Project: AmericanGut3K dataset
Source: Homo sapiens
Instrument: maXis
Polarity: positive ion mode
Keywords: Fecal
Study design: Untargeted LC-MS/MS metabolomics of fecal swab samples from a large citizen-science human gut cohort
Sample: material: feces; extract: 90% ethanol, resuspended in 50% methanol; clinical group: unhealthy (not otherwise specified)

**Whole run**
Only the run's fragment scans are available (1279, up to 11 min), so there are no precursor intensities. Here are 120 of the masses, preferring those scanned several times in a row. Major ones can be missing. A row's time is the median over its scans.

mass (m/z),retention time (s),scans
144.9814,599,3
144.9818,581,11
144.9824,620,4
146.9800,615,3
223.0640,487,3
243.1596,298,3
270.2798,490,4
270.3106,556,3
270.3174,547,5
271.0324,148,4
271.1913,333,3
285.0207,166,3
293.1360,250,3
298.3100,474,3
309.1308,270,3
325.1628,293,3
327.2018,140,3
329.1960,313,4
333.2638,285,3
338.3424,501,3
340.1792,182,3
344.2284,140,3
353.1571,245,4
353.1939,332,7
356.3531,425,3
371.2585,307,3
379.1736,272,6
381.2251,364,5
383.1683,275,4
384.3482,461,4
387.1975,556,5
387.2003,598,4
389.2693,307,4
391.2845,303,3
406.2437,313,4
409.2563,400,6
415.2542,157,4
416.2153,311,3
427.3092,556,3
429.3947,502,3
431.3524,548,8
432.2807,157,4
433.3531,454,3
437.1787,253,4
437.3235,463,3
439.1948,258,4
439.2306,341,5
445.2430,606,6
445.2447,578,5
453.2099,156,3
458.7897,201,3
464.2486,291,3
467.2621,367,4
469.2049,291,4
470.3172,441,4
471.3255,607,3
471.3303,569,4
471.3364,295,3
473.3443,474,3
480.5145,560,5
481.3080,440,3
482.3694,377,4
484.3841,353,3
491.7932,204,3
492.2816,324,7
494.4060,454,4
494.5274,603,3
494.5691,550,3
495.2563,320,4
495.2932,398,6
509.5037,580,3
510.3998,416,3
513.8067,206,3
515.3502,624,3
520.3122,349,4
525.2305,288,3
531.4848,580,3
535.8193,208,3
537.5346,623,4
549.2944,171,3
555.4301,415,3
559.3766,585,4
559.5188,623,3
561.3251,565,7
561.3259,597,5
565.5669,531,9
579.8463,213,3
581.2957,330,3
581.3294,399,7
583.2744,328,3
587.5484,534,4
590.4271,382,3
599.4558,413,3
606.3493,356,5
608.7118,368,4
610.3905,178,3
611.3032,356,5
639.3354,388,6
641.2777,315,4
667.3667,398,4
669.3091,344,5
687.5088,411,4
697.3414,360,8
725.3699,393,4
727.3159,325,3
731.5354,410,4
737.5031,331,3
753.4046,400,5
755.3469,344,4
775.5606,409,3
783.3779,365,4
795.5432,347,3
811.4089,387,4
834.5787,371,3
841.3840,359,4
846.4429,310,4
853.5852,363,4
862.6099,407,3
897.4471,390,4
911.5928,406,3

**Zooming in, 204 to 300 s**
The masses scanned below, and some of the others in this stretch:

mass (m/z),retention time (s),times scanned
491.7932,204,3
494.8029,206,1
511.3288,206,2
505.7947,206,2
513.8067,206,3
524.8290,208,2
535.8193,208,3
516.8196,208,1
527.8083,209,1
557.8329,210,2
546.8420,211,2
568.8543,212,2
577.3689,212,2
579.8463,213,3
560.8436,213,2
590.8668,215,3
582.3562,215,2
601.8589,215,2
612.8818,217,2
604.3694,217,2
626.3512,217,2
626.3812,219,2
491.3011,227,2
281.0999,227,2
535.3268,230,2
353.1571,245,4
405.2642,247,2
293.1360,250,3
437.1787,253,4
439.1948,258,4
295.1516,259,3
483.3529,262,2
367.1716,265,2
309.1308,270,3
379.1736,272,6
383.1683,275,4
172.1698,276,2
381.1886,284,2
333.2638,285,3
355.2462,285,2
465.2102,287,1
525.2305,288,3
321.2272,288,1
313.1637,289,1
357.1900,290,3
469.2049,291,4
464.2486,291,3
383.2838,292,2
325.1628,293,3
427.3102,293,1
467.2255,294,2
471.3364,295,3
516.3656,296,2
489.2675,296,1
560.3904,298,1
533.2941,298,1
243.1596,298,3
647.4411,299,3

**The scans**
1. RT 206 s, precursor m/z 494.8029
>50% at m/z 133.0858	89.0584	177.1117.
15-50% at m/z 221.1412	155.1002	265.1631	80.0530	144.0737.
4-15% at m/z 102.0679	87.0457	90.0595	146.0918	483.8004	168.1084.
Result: Low-mass fragments fit 146.0918 C5H12N3O2+.

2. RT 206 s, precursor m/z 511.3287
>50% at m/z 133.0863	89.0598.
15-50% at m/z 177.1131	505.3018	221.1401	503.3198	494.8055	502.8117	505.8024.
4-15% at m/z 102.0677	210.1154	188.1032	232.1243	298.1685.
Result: Tentative composition C28H47O8+. A better scan would help confirm this.

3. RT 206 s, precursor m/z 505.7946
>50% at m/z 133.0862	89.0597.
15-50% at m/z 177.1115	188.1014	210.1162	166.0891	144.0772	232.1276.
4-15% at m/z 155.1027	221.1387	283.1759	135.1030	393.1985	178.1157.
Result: Low-mass fragments fit 133.0862 C6H13O3+, 89.0597 C4H9O2+. Often a marker: 133.0862 (polyethylene glycol unit), 89.0597 (polyethylene glycol unit); isomers are possible.

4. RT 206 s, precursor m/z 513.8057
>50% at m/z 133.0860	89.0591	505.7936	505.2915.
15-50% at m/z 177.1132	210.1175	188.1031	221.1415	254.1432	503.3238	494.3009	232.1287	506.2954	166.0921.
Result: Low-mass fragments fit 133.0860 C6H13O3+, 89.0591 C4H9O2+. Often a marker: 133.0860 (polyethylene glycol unit), 89.0591 (polyethylene glycol unit); isomers are possible.

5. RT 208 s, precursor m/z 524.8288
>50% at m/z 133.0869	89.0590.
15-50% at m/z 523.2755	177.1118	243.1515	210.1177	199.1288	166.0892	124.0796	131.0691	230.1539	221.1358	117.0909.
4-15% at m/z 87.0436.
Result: Low-mass fragments fit 89.0590 C4H9O2+, 87.0436 C4H7O2+. Often a marker: 89.0590 (polyethylene glycol unit); isomers are possible.

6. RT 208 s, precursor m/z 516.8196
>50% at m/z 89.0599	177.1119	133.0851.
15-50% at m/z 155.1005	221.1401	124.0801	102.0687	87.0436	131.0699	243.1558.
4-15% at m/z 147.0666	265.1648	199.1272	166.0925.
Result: Low-mass fragments fit 89.0599 C4H9O2+, 87.0436 C4H7O2+. Often a marker: 89.0599 (polyethylene glycol unit); isomers are possible.

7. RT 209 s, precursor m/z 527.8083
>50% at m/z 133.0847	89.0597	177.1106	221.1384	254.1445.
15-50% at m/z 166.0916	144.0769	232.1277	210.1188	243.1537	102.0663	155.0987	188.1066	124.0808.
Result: Low-mass fragments fit 89.0597 C4H9O2+. Often a marker: 89.0597 (polyethylene glycol unit); isomers are possible.

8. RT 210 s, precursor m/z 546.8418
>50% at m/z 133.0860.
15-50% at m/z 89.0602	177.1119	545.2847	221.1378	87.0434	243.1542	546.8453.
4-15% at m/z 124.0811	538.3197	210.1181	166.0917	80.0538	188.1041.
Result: Low-mass fragments fit 133.0860 C6H13O3+, 89.0602 C4H9O2+, 87.0434 C4H7O2+. Often a marker: 133.0860 (polyethylene glycol unit), 89.0602 (polyethylene glycol unit); isomers are possible.

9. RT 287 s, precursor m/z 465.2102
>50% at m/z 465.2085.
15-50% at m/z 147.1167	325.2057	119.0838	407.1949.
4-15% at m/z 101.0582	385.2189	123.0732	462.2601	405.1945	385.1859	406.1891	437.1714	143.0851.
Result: Tentative composition C22H34NaO9+. A better scan would help confirm this.

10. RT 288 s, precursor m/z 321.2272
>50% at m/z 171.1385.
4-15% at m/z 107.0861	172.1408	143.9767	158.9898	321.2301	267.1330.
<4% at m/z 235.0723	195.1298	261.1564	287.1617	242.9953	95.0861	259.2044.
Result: Likely formula C16H32O6 ([M+H]+, ion C16H33O6+). Likely class: Fatty Acyls. A better scan would help confirm this.
Structure candidates for C16H32O6 [M+H]+, most likely first: 2-[2-[2-(2-hydroxyethoxy)ethoxy]ethoxy]ethyl octanoate, CCCCCCCC(=O)OCCOCCOCCOCCO, p=0.35; other, p=0.65
Peak assignments: 107.0861 = C8H11+; 171.1385 = C10H19O2+; 321.2301 = precursor

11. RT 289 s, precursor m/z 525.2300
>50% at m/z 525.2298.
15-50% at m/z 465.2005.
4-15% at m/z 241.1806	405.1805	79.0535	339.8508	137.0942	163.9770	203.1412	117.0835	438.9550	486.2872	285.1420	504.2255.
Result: Tentative composition C24H38NaO11+. A better scan would help confirm this.

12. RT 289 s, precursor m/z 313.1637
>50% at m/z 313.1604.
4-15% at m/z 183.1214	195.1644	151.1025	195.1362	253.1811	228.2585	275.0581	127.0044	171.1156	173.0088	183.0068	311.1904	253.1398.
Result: Tentative composition C14H26NaO6+. A better scan would help confirm this.

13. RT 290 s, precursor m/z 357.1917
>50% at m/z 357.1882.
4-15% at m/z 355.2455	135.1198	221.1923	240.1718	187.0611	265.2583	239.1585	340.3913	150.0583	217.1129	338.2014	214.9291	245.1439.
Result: Tentative composition C18H29O7+. Another ion of the same compound would help confirm this.

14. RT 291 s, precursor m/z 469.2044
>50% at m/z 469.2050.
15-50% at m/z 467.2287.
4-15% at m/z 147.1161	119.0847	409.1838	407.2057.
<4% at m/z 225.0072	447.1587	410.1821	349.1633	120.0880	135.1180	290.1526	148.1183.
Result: Tentative composition C21H34NaO10+. A better scan would help confirm this.

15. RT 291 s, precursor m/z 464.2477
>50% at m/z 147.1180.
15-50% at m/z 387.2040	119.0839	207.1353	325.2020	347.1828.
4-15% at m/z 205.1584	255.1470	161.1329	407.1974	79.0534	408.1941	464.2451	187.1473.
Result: Tentative composition C21H38NO10+. A better scan would help confirm this.

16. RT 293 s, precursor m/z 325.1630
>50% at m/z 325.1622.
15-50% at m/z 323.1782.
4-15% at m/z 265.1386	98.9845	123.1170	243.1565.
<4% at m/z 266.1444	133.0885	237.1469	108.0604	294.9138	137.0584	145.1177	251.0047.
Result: Tentative composition C15H26NaO6+. A better scan would help confirm this.

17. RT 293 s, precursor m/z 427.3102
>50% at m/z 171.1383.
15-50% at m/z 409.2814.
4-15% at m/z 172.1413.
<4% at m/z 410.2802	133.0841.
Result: Low-mass fragments fit 171.1383 C10H19O2+. Ranked ion formulas (unconfirmed): C22H43N4O2S+, score 0.30.

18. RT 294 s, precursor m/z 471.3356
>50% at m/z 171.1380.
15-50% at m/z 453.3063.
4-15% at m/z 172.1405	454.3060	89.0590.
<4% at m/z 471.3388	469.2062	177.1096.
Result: Low-mass fragments fit 171.1380 C10H19O2+. Ranked ion formulas (unconfirmed): C24H47N4O3S+, score 0.18.

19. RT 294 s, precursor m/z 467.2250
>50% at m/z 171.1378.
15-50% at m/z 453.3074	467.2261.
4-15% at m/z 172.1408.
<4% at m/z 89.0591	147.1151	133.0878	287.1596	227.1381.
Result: Tentative composition C22H36NaO9+. A better scan would help confirm this.
Peak assignments: 171.1378 = C10H19O2+; 467.2261 = precursor

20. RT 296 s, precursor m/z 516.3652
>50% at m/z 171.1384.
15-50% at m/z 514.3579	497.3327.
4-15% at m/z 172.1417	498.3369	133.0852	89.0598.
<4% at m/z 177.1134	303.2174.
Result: Low-mass fragments fit 171.1384 C10H19O2+. Ranked ion formulas (unconfirmed): C26H50N3O7+, score 0.10.

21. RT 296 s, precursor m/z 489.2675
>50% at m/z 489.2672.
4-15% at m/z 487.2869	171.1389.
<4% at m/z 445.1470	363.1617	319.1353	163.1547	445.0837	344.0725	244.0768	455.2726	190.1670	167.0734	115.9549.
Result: Tentative composition C22H42NaO10+. A better scan would help confirm this.

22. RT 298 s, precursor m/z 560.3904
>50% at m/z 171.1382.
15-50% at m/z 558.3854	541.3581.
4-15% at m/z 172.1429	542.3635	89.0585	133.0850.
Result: Low-mass fragments fit 171.1382 C10H19O2+, 89.0585 C4H9O2+.

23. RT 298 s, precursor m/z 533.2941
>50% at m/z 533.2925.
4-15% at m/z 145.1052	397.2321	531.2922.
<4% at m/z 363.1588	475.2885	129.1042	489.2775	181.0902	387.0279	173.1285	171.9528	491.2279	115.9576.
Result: Tentative composition C24H46NaO11+. A better scan would help confirm this.

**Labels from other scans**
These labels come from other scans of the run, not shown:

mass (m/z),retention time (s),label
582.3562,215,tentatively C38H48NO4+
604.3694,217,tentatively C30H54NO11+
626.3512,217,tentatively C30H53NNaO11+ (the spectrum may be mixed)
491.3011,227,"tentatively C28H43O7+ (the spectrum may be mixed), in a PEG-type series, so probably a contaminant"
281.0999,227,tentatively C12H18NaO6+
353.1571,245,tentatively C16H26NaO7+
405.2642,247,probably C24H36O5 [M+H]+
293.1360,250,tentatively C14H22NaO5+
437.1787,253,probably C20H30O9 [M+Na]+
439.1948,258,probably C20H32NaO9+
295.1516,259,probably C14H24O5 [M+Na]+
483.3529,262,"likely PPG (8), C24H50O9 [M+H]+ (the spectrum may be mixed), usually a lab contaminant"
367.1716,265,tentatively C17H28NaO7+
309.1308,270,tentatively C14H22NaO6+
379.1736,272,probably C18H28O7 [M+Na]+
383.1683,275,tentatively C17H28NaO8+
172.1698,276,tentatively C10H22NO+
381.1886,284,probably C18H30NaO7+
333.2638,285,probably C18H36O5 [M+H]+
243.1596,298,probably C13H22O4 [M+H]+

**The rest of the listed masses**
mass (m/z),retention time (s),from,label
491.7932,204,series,"probably an ethoxylated polymer, one of a series with steps of C2H4O"
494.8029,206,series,"probably an ethoxylated polymer, one of a series with steps of C2H4O"
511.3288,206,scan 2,"tentatively C28H47O8+, in a PEG-type series, so probably a contaminant"
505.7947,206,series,"probably an ethoxylated polymer, one of a series with steps of C2H4O"
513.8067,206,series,"probably an ethoxylated polymer, one of a series with steps of C2H4O"
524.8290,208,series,"probably an ethoxylated polymer, one of a series with steps of C2H4O"
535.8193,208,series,"probably an ethoxylated polymer, one of a series with steps of C2H4O"
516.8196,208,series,"probably an ethoxylated polymer, one of a series with steps of C2H4O"
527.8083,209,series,"probably an ethoxylated polymer, one of a series with steps of C2H4O"
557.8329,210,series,"probably an ethoxylated polymer, one of a series with steps of C2H4O"
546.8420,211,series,"probably an ethoxylated polymer, one of a series with steps of C2H4O"
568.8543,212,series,"probably an ethoxylated polymer, one of a series with steps of C2H4O"
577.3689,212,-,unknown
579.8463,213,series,"probably an ethoxylated polymer, one of a series with steps of C2H4O"
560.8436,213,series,"probably an ethoxylated polymer, one of a series with steps of C2H4O"
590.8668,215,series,"probably an ethoxylated polymer, one of a series with steps of C2H4O"
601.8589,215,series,"probably an ethoxylated polymer, one of a series with steps of C2H4O"
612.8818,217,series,"probably an ethoxylated polymer, one of a series with steps of C2H4O"
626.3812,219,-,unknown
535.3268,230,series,"probably an ethoxylated polymer, one of a series with steps of C2H4O"
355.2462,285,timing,probably [M+Na]+ of the molecule that gives 333.2638 (C18H36O5)
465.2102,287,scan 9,tentatively C22H34NaO9+
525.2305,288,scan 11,tentatively C24H38NaO11+
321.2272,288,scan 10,probably C16H32O6 [M+H]+
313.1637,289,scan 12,tentatively C14H26NaO6+
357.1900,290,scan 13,tentatively C18H29O7+
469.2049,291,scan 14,tentatively C21H34NaO10+
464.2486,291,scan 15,tentatively C21H38NO10+
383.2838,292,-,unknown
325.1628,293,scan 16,tentatively C15H26NaO6+
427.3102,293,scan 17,unknown
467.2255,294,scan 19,tentatively C22H36NaO9+
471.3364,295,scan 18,unknown
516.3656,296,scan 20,unknown
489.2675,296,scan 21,tentatively C22H42NaO10+
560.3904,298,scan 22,unknown
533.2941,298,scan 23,tentatively C24H46NaO11+
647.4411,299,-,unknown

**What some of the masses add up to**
- At 285 s, 2 masses probably come from one molecule, C18H36O5: 333.2638 [M+H]+ and 355.2462 [M+Na]+.